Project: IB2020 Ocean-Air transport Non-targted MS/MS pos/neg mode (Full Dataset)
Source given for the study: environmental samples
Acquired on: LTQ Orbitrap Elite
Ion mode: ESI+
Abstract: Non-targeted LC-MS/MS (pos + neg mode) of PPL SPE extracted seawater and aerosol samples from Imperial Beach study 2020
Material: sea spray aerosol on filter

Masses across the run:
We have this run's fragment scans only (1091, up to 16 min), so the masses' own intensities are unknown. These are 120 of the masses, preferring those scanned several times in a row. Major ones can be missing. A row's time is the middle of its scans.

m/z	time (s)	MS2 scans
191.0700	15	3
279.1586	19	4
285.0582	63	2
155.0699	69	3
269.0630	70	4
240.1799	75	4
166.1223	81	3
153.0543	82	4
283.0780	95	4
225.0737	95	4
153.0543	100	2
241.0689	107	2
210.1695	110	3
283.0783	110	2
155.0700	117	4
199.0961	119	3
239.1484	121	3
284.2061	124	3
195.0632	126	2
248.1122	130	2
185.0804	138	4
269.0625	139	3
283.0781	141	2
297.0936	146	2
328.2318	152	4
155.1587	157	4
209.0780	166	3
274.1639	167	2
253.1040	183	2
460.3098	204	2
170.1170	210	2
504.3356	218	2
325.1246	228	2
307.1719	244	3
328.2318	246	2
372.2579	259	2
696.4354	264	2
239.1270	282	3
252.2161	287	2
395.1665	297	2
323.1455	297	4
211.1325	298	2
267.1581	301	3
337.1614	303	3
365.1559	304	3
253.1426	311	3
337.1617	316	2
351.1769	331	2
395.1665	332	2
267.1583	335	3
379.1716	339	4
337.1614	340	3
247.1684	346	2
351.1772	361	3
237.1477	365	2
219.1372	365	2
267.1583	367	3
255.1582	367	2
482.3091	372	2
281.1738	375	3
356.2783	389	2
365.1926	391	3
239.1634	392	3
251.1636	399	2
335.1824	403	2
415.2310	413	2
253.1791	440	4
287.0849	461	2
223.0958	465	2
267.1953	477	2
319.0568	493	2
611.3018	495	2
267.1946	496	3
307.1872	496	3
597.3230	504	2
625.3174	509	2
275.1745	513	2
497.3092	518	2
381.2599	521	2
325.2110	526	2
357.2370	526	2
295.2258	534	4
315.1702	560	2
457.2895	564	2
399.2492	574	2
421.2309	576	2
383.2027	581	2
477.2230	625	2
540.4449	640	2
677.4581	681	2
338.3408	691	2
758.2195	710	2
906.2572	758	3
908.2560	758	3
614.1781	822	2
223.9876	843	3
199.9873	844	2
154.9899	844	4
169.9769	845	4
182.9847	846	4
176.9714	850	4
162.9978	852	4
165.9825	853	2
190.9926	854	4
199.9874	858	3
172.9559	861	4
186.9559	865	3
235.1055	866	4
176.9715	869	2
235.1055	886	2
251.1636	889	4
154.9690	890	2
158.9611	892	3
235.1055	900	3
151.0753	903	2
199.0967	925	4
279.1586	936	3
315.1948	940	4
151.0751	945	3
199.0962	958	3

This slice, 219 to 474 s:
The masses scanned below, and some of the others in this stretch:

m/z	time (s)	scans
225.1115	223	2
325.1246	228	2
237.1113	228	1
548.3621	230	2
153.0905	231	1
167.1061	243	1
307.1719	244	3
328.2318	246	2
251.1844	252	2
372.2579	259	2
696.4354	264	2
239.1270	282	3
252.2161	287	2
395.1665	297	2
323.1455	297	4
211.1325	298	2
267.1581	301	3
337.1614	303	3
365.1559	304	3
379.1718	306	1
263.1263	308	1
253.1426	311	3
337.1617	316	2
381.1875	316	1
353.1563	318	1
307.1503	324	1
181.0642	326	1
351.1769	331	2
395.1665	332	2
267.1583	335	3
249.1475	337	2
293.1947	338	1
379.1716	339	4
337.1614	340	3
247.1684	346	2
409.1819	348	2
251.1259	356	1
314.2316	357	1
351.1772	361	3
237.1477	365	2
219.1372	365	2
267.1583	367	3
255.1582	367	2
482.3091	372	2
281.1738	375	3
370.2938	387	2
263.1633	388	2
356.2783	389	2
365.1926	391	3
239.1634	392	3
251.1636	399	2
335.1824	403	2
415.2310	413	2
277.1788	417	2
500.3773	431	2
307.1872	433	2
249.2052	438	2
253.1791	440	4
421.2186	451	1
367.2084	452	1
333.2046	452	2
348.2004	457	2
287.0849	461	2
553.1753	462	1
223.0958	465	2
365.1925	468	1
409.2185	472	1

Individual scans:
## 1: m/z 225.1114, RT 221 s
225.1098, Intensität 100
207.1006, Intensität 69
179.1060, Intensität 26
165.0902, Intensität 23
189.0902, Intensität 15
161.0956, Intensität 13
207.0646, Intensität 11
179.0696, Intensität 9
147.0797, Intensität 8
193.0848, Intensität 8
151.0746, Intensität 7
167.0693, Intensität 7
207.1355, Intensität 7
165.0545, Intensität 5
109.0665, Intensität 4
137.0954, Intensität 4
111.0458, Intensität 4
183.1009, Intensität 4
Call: Likely formula C12H16O4 ([M+H]+, ion C12H17O4+). (p = 0.92).
Peak assignments:
  225.1098 precursor
  207.1006 C12H15O3+ (loss of H2O)
  193.0848 C11H13O3+ (loss of CH4O)
  189.0902 C12H13O2+ (loss of 2 H2O)
  183.1009 C10H15O3+ (loss of C2H2O)
  179.1060 C11H15O2+ (loss of CH2O2)
  179.0696 C10H11O3+ (loss of C2H6O)
  167.0693 C9H11O3+ (loss of C3H6O)
  165.0902 C10H13O2+ (loss of C2H4O2)
  165.0545 C9H9O3+ (loss of C3H8O)
  161.0956 C11H13O+ (loss of CH2O2 + H2O)
  151.0746 C9H11O2+ (loss of C3H6O2)
  147.0797 C10H11O+ (loss of C2H6O3)
  137.0954 C9H13O+ (loss of C3H4O3)

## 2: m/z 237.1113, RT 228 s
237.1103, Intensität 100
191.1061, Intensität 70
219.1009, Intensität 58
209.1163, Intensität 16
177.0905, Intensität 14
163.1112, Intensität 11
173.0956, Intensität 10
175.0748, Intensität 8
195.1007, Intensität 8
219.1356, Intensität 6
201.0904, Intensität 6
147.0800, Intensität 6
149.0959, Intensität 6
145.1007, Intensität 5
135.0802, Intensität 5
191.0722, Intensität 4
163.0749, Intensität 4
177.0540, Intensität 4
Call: The ion is C13H17O4+. (p = 1.00).
Peak assignments:
  237.1103 precursor
  219.1009 C13H15O3+ (loss of H2O)
  209.1163 C12H17O3+ (loss of CO)
  201.0904 C13H13O2+ (loss of 2 H2O)
  195.1007 C11H15O3+ (loss of C2H2O)
  191.1061 C12H15O2+ (loss of CH2O2)
  177.0905 C11H13O2+ (loss of C2H4O2)
  177.0540 C10H9O3+ (loss of C3H8O)
  175.0748 C11H11O2+ (loss of C2H6O2)
  173.0956 C12H13O+ (loss of CH2O2 + H2O)
  163.1112 C11H15O+ (loss of C2H2O3)
  163.0749 C10H11O2+ (loss of C3H6O2)
  149.0959 C10H13O+ (loss of C3H4O3)
  147.0800 C10H11O+ (loss of C3H6O3)
  145.1007 C11H13+ (loss of C2H4O4)
  135.0802 C9H11O+ (loss of C4H6O3)

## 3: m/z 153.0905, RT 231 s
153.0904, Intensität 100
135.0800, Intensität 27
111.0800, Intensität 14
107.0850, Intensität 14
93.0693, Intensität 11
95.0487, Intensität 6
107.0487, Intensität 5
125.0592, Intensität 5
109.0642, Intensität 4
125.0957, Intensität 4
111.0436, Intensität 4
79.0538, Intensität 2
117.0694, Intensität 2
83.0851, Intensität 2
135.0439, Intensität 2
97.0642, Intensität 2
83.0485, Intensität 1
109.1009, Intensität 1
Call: The ion is C9H13O2+. (p = 0.96).
Peak assignments:
  153.0904 precursor
  135.0800 C9H11O+ (loss of H2O)
  125.0957 C8H13O+ (loss of CO)
  125.0592 C7H9O2+ (loss of C2H4)
  117.0694 C9H9+ (loss of 2 H2O)
  111.0800 C7H11O+ (loss of C2H2O)
  111.0436 C6H7O2+ (loss of C3H6)
  109.1009 C8H13+ (loss of CO2)
  109.0642 C7H9O+ (loss of C2H4O)
  107.0850 C8H11+ (loss of CH2O2)
  107.0487 C7H7O+ (loss of C2H6O)
  97.0642 C6H9O+ (loss of C3H4O)
  95.0487 C6H7O+ (loss of C3H6O)
  93.0693 C7H9+ (loss of C2H4O2)
  83.0851 C6H11+ (loss of C3H2O2)
  83.0485 C5H7O+ (loss of C4H6O)
  79.0538 C6H7+ (loss of C3H6O2)

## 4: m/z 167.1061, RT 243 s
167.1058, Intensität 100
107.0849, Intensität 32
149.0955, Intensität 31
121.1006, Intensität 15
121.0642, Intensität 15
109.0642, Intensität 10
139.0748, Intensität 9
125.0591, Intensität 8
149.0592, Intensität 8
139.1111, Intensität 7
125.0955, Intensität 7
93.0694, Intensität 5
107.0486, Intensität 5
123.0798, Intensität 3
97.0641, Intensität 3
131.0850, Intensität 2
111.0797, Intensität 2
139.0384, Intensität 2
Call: Likely formula C10H14O2 ([M+H]+, ion C10H15O2+). (p = 0.78).
Peak assignments:
  167.1058 precursor
  149.0955 C10H13O+ (loss of H2O)
  139.1111 C9H15O+ (loss of CO)
  139.0748 C8H11O2+ (loss of C2H4)
  131.0850 C10H11+ (loss of 2 H2O)
  125.0955 C8H13O+ (loss of C2H2O)
  125.0591 C7H9O2+ (loss of C3H6)
  123.0798 C8H11O+ (loss of C2H4O)
  121.1006 C9H13+ (loss of CH2O2)
  121.0642 C8H9O+ (loss of C2H6O)
  111.0797 C7H11O+ (loss of C3H4O)
  109.0642 C7H9O+ (loss of C3H6O)
  107.0849 C8H11+ (loss of C2H4O2)
  107.0486 C7H7O+ (loss of C3H8O)
  97.0641 C6H9O+ (loss of C4H6O)
  93.0694 C7H9+ (loss of C3H6O2)

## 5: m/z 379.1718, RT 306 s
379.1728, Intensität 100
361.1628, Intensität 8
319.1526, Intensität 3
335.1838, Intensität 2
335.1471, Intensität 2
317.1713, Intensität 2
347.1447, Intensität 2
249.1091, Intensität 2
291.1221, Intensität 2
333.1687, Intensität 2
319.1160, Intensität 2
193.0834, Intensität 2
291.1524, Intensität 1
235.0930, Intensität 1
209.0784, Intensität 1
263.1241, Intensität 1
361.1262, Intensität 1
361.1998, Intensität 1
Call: Likely formula C18H28O7 ([M+Na]+, ion C18H28NaO7+).

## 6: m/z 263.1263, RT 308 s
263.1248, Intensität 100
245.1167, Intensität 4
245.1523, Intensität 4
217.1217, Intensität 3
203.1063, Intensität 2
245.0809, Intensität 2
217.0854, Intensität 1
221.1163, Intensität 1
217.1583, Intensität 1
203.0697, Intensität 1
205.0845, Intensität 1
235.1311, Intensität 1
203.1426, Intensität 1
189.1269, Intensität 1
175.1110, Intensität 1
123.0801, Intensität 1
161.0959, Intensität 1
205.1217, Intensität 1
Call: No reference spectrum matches. Formula: undetermined. Precursor loses H2O to 245.1167, CH2O2 to 217.1217, C2H6O to 217.0854, C2H4O2 to 203.1063. By mass alone: 123.0801 C8H11O+.

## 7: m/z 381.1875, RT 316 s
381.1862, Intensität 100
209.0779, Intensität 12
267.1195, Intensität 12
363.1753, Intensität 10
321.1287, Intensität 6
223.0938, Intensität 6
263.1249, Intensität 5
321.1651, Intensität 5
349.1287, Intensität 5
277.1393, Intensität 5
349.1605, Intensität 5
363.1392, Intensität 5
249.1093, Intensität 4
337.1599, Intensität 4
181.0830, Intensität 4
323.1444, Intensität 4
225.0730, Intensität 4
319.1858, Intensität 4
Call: Tentative composition C18H30NaO7+. (p = 0.72).
Peak assignments:
  381.1862 precursor
  363.1753 C18H28NaO6+ (loss of H2O)
  349.1605 C17H26NaO6+ (loss of CH4O)
  337.1599 C16H26NaO6+ (loss of C2H4O)
  323.1444 C15H24NaO6+ (loss of C3H6O)
  321.1651 C16H26NaO5+ (loss of C2H4O2)
  321.1287 C15H22NaO6+ (loss of C3H8O)
  319.1858 C17H28NaO4+ (loss of CH2O3)
  277.1393 C14H22NaO4+ (loss of C4H8O3)
  267.1195 C12H20NaO5+ (loss of C6H10O2)
  263.1249 C13H20NaO4+ (loss of C5H10O3)
  249.1093 C12H18NaO4+ (loss of C6H12O3)
  225.0730 C9H14NaO5+ (loss of C9H16O2)
  223.0938 C10H16NaO4+ (loss of C8H14O3)
  209.0779 C9H14NaO4+ (loss of C9H16O3)
  181.0830 C8H14NaO3+

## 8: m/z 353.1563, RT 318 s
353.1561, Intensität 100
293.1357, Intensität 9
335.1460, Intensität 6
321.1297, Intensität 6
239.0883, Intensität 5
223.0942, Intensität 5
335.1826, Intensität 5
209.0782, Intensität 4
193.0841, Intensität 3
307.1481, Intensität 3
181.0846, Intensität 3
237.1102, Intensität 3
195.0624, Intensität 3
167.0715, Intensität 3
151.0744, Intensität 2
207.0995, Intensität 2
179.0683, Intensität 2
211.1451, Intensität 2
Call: Tentative composition C16H26NaO7+. This scan alone may not settle the call. (p = 0.68).
Peak assignments:
  353.1561 precursor
  335.1460 C16H24NaO6+ (loss of H2O)
  321.1297 C15H22NaO6+ (loss of CH4O)
  293.1357 C14H22NaO5+ (loss of C2H4O2)
  239.0883 C10H16NaO5+ (loss of C6H10O2)
  237.1102 C13H17O4+
  209.0782 C9H14NaO4+ (loss of C7H12O3)
  195.0624 C8H12NaO4+ (loss of C8H14O3)
  193.0841 C11H13O3+
  181.0846 C10H13O3+ (loss of C6H13NaO4)
  151.0744 C9H11O2+

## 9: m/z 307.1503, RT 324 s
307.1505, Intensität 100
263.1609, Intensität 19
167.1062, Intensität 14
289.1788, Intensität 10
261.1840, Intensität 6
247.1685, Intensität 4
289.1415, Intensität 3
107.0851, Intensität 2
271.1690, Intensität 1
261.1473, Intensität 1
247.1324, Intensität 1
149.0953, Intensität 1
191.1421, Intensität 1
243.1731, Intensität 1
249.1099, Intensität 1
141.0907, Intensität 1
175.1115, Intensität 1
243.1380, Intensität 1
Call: Likely formula C15H24O5 ([M+Na]+, ion C15H24NaO5+). (p = 0.80).
Peak assignments:
  307.1505 precursor
  263.1609 C14H24NaO3+ (loss of CO2)
  247.1324 C15H19O3+
  191.1421 C13H19O+ (loss of C2H5NaO4)
  175.1115 C12H15O+
  167.1062 C10H15O2+ (loss of C5H9NaO3)
  149.0953 C10H13O+ (loss of C5H11NaO4)
  141.0907 C8H13O2+ (loss of C7H11NaO3)
  107.0851 C8H11+

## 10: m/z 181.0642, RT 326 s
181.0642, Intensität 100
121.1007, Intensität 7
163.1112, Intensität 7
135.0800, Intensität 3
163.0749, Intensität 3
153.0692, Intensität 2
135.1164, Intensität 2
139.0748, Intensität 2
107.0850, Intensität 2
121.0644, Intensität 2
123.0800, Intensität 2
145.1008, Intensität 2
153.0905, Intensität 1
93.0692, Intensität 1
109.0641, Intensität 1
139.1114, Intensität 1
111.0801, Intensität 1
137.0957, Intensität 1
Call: The ion is C13H9O+. Possibly formed in the source.

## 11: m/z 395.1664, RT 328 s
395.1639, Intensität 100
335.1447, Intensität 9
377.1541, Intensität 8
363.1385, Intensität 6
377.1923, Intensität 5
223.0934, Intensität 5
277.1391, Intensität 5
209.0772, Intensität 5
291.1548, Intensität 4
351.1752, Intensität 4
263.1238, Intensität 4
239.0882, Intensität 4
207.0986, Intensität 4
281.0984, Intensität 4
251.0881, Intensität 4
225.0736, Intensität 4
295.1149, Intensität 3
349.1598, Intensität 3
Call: Tentative composition C18H28NaO8+. (p = 0.77).
Peak assignments:
  395.1639 precursor
  377.1541 C18H26NaO7+ (loss of H2O)
  363.1385 C17H24NaO7+ (loss of CH4O)
  351.1752 C17H28NaO6+ (loss of CO2)
  349.1598 C17H26NaO6+ (loss of CH2O2)
  335.1447 C16H24NaO6+ (loss of C2H4O2)
  295.1149 C13H20NaO6+ (loss of C5H8O2)
  291.1548 C15H24NaO4+ (loss of C3H4O4)
  281.0984 C12H18NaO6+ (loss of C6H10O2)
  277.1391 C14H22NaO4+ (loss of C4H6O4)
  263.1238 C13H20NaO4+ (loss of C5H8O4)
  251.0881 C11H16NaO5+ (loss of C7H12O3)
  239.0882 C10H16NaO5+ (loss of C8H12O3)
  223.0934 C10H16NaO4+ (loss of C8H12O4)
  209.0772 C9H14NaO4+ (loss of C9H14O4)
  207.0986 C10H16NaO3+ (loss of C8H12O5)

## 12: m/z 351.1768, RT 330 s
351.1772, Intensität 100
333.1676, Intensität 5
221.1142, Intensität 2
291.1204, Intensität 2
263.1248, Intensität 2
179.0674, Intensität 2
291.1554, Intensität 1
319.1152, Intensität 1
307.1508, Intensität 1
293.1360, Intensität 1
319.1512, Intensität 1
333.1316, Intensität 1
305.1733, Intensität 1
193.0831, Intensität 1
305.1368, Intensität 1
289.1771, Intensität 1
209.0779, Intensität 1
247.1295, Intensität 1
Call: Tentative composition C17H28NaO6+. This scan alone may not settle the call. (p = 0.84).
Ranked candidates for C17H28O6 [M+Na]+:
  CCCCCCCCCCC(C(=O)O)C1(C(=O)O)CCC(=O)O1: 31%
  none of these: 69%
Peak assignments:
  351.1772 precursor
  319.1512 C16H24NaO5+ (loss of CH4O)
  307.1508 C15H24NaO5+ (loss of C2H4O)
  291.1554 C15H24NaO4+ (loss of C2H4O2)
  289.1771 C16H26NaO3+ (loss of CH2O3)
  263.1248 C13H20NaO4+ (loss of C4H8O2)
  247.1295 C13H20NaO3+ (loss of C4H8O3)
  221.1142 C11H18NaO3+ (loss of C6H10O3)
  209.0779 C9H14NaO4+ (loss of C8H14O2)
  193.0831 C9H14NaO3+ (loss of C8H14O3)
  179.0674 C8H12NaO3+ (loss of C9H16O3)

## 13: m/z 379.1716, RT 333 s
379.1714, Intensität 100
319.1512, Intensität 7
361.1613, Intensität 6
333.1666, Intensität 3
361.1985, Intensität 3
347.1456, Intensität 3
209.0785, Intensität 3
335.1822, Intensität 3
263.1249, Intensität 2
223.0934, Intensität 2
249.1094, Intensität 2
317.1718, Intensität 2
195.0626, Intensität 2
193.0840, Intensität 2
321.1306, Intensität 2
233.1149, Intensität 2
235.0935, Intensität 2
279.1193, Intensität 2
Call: Tentative composition C18H28NaO7+. (p = 0.59).
Peak assignments:
  379.1714 precursor
  361.1613 C18H26NaO6+ (loss of H2O)
  347.1456 C17H24NaO6+ (loss of CH4O)
  335.1822 C17H28NaO5+ (loss of CO2)
  333.1666 C17H26NaO5+ (loss of CH2O2)
  319.1512 C16H24NaO5+ (loss of C2H4O2)
  317.1718 C17H26NaO4+ (loss of CH2O3)
  279.1193 C13H20NaO5+ (loss of C5H8O2)
  263.1249 C13H20NaO4+ (loss of C5H8O3)
  249.1094 C12H18NaO4+ (loss of C6H10O3)
  235.0935 C11H16NaO4+ (loss of C7H12O3)
  223.0934 C10H16NaO4+ (loss of C8H12O3)
  209.0785 C9H14NaO4+ (loss of C9H14O3)
  195.0626 C8H12NaO4+ (loss of C10H16O3)

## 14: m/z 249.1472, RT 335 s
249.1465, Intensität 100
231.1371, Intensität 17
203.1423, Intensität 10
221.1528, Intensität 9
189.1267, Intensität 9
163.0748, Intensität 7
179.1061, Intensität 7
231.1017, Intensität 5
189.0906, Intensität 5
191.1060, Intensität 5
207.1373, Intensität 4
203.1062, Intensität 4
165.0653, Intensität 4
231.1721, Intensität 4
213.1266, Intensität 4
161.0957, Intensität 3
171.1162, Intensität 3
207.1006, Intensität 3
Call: The ion is C15H21O3+. This scan alone may not settle the call. (p = 0.96).
Peak assignments:
  249.1465 precursor
  231.1371 C15H19O2+ (loss of H2O)
  221.1528 C14H21O2+ (loss of CO)
  213.1266 C15H17O+ (loss of 2 H2O)
  207.1373 C13H19O2+ (loss of C2H2O)
  207.1006 C12H15O3+ (loss of C3H6)
  203.1423 C14H19O+ (loss of CH2O2)
  203.1062 C13H15O2+ (loss of C2H6O)
  191.1060 C12H15O2+ (loss of C3H6O)
  189.1267 C13H17O+ (loss of C2H4O2)
  189.0906 C12H13O2+ (loss of C3H8O)
  179.1061 C11H15O2+ (loss of C4H6O)
  171.1162 C13H15+ (loss of C2H6O3)
  163.0748 C10H11O2+ (loss of C5H10O)
  161.0957 C11H13O+ (loss of C4H8O2)

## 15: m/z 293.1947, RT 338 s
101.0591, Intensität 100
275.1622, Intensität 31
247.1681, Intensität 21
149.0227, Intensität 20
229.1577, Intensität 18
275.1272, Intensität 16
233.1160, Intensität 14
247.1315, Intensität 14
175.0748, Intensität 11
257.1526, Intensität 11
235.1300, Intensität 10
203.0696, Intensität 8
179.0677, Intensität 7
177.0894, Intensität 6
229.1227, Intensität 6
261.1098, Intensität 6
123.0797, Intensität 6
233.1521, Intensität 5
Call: The ion is C14H29O6+.

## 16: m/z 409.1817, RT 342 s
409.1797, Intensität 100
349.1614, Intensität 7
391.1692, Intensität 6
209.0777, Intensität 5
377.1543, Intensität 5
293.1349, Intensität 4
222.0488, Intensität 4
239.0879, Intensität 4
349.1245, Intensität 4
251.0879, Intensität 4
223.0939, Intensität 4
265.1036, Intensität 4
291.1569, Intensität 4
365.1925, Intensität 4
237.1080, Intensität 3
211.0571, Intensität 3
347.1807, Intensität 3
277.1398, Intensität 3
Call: Likely formula C19H30O8 ([M+Na]+, ion C19H30NaO8+). (p = 0.76).
Peak assignments:
  409.1797 precursor
  377.1543 C18H26NaO7+ (loss of CH4O)
  365.1925 C18H30NaO6+ (loss of CO2)
  349.1614 C17H26NaO6+ (loss of C2H4O2)
  349.1245 C16H22NaO7+ (loss of C3H8O)
  347.1807 C18H28NaO5+ (loss of CH2O3)
  293.1349 C14H22NaO5+ (loss of C5H8O3)
  291.1569 C17H23O4+
  277.1398 C14H22NaO4+ (loss of C5H8O4)
  265.1036 C12H18NaO5+ (loss of C7H12O3)
  251.0879 C11H16NaO5+ (loss of C8H14O3)
  239.0879 C10H16NaO5+ (loss of C9H14O3)
  237.1080 C11H18NaO4+ (loss of C8H12O4)
  223.0939 C10H16NaO4+ (loss of C9H14O4)
  222.0488 C9H11NaO5+•
  211.0571 C8H12NaO5+ (loss of C11H18O3)
  209.0777 C9H14NaO4+

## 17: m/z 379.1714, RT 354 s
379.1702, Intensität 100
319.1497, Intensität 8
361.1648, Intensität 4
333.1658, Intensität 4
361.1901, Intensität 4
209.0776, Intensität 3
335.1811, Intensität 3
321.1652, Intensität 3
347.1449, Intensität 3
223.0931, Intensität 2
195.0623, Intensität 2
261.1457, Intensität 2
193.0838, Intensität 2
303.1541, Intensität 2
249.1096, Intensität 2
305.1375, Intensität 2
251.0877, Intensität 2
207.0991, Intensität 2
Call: Tentative composition C18H28NaO7+. (p = 0.59).
Peak assignments:
  379.1702 precursor
  347.1449 C17H24NaO6+ (loss of CH4O)
  335.1811 C17H28NaO5+ (loss of CO2)
  333.1658 C17H26NaO5+ (loss of CH2O2)
  321.1652 C16H26NaO5+ (loss of C2H2O2)
  319.1497 C16H24NaO5+ (loss of C2H4O2)
  305.1375 C17H21O5+
  261.1457 C14H22NaO3+ (loss of C4H6O4)
  251.0877 C11H16NaO5+ (loss of C7H12O2)
  249.1096 C12H18NaO4+ (loss of C6H10O3)
  223.0931 C10H16NaO4+ (loss of C8H12O3)
  209.0776 C9H14NaO4+ (loss of C9H14O3)
  207.0991 C10H16NaO3+ (loss of C8H12O4)
  195.0623 C8H12NaO4+ (loss of C10H16O3)

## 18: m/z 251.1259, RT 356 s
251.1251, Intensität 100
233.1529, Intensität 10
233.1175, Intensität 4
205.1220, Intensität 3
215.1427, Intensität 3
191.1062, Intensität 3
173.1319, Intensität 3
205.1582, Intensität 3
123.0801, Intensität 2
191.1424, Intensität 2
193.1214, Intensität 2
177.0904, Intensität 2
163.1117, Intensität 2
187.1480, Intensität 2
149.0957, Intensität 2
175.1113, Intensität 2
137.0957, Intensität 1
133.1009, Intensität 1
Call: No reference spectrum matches. Formula: undetermined. By mass alone: 173.1319 C13H17+, 149.0957 C10H13O+, 137.0957 C9H13O+, 133.1009 C10H13+, 123.0801 C8H11O+.

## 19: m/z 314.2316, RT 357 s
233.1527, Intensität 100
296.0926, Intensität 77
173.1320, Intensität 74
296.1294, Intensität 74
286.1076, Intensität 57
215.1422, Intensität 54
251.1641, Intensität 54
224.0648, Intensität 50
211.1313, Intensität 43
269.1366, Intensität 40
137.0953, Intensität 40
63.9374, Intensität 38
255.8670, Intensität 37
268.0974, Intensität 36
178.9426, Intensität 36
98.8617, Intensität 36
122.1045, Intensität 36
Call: Tentative composition C17H32NO4+.

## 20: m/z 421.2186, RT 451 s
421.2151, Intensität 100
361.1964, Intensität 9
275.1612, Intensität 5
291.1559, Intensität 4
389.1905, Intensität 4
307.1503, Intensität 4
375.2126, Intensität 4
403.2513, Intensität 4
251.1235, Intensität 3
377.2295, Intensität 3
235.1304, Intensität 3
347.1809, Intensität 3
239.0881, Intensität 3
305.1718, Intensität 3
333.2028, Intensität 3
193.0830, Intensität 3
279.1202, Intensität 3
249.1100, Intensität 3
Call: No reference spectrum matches. Candidate ion formulas, none certain: C21H34NaO7+ 0.36. Precursor loses CO2 to 377.2295, CH2O2 to 375.2126, C2H4O2 to 361.1964, C6H10O4 to 275.1612.

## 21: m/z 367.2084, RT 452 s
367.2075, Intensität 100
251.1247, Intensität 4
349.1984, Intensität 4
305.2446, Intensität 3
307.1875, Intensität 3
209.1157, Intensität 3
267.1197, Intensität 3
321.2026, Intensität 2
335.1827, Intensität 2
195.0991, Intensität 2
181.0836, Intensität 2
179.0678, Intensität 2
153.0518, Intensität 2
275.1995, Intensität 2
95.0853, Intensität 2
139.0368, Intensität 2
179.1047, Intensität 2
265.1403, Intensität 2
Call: Tentative composition C18H32NaO6+. This scan alone may not settle the call. (p = 0.76).
Peak assignments:
  367.2075 precursor
  321.2026 C17H30NaO4+ (loss of CH2O2)
  307.1875 C16H28NaO4+ (loss of C2H4O2)
  275.1995 C18H27O2+
  267.1197 C12H20NaO5+ (loss of C6H12O)
  265.1403 C13H22NaO4+ (loss of C5H10O2)
  251.1247 C12H20NaO4+ (loss of C6H12O2)
  209.1157 C12H17O3+
  195.0991 C9H16NaO3+ (loss of C9H16O3)
  181.0836 C8H14NaO3+ (loss of C10H18O3)
  179.0678 C8H12NaO3+ (loss of C10H20O3)
  153.0518 C6H10NaO3+
  139.0368 C5H8NaO3+
  95.0853 C7H11+

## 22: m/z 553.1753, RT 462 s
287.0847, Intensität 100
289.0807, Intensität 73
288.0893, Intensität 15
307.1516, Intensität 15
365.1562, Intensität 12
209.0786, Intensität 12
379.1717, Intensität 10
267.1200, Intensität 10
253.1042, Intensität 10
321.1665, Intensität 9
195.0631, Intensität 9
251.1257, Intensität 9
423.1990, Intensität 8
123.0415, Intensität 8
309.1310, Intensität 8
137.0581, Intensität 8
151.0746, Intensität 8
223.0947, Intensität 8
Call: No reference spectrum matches. Candidate ion formulas, none certain: C23H29N4O12+ 0.14.

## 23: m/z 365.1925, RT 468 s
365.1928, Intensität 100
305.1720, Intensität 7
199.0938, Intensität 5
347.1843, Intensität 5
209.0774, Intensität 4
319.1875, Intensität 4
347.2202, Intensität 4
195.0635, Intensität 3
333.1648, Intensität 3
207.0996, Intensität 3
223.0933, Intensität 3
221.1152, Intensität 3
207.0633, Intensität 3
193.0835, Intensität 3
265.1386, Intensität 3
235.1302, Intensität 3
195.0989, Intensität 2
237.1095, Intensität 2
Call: Tentative composition C18H30NaO6+. (p = 0.83).
Peak assignments:
  365.1928 precursor
  333.1648 C17H26NaO5+ (loss of CH4O)
  319.1875 C17H28NaO4+ (loss of CH2O2)
  305.1720 C16H26NaO4+ (loss of C2H4O2)
  237.1095 C11H18NaO4+ (loss of C7H12O2)
  235.1302 C12H20NaO3+ (loss of C6H10O3)
  223.0933 C10H16NaO4+ (loss of C8H14O2)
  209.0774 C9H14NaO4+ (loss of C9H16O2)
  199.0938 C8H16NaO4+ (loss of C10H14O2)
  195.0989 C9H16NaO3+ (loss of C9H14O3)
  195.0635 C10H11O4+
  193.0835 C9H14NaO3+ (loss of C9H16O3)

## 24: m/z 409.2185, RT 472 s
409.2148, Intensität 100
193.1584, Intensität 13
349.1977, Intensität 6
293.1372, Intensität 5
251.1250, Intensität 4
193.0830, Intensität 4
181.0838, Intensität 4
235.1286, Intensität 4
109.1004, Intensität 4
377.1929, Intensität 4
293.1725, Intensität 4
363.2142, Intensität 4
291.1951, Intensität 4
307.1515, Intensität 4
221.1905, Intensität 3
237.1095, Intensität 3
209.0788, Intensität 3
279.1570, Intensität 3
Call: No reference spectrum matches. Formula: undetermined. Precursor loses CH4O to 377.1929, C2H4O2 to 349.1977. By mass alone: 109.1004 C8H13+.

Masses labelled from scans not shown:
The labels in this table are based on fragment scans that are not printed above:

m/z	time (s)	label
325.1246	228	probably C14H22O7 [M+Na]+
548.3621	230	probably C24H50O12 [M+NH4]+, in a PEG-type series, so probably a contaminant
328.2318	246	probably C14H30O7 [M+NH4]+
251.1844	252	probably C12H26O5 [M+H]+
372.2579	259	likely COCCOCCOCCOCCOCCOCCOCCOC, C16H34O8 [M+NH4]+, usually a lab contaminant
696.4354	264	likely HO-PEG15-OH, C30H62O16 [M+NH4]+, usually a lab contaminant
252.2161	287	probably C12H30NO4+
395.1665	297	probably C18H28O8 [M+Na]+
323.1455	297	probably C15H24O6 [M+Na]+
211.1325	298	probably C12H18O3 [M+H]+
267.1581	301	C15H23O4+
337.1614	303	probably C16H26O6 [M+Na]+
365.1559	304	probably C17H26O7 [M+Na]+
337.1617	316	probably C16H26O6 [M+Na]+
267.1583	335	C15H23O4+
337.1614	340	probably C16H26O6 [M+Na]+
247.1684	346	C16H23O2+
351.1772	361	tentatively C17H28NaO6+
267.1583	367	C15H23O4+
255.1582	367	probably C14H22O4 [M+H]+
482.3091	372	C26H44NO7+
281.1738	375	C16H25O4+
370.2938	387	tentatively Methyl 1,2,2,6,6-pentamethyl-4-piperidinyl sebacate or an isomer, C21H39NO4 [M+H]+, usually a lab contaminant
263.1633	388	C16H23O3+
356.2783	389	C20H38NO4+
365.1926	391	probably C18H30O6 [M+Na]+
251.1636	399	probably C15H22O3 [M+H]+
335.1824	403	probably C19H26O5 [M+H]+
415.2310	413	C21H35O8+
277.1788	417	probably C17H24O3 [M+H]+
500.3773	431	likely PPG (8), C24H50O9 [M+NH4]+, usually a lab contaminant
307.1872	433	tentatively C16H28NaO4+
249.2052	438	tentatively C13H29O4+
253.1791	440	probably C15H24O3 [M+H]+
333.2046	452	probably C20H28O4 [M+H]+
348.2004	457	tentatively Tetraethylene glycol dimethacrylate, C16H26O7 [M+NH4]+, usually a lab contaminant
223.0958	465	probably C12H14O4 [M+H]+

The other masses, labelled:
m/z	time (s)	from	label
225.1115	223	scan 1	probably C12H16O4 [M+H]+
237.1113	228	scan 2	C13H17O4+
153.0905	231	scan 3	C9H13O2+
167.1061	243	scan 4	probably C10H14O2 [M+H]+
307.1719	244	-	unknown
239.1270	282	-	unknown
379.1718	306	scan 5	probably C18H28O7 [M+Na]+
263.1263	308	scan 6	unknown
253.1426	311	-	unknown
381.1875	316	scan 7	tentatively C18H30NaO7+
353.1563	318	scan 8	tentatively C16H26NaO7+
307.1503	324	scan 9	probably C15H24O5 [M+Na]+
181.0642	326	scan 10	probably C13H9O+
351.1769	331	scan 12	tentatively C17H28NaO6+
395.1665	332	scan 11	tentatively C18H28NaO8+
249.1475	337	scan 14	probably C15H21O3+
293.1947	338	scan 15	probably C14H29O6+
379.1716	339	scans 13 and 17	tentatively C18H28NaO7+
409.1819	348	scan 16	probably C19H30O8 [M+Na]+
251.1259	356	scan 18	unknown
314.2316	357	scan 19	tentatively C17H32NO4+
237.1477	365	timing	probably [M+H-H2O]+ of the molecule that gives 255.1582 (C14H22O4)
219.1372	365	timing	probably [M+H-2H2O]+ of the molecule that gives 255.1582 (C14H22O4)
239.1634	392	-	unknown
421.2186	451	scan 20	unknown
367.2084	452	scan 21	tentatively C18H32NaO6+
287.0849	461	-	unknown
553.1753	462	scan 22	unknown
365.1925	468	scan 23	tentatively C18H30NaO6+
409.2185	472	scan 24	unknown

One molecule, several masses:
- At 367 s, 3 masses probably come from one molecule, C14H22O4: 255.1582 [M+H]+, 237.1477 [M+H-H2O]+ and 219.1372 [M+H-2H2O]+.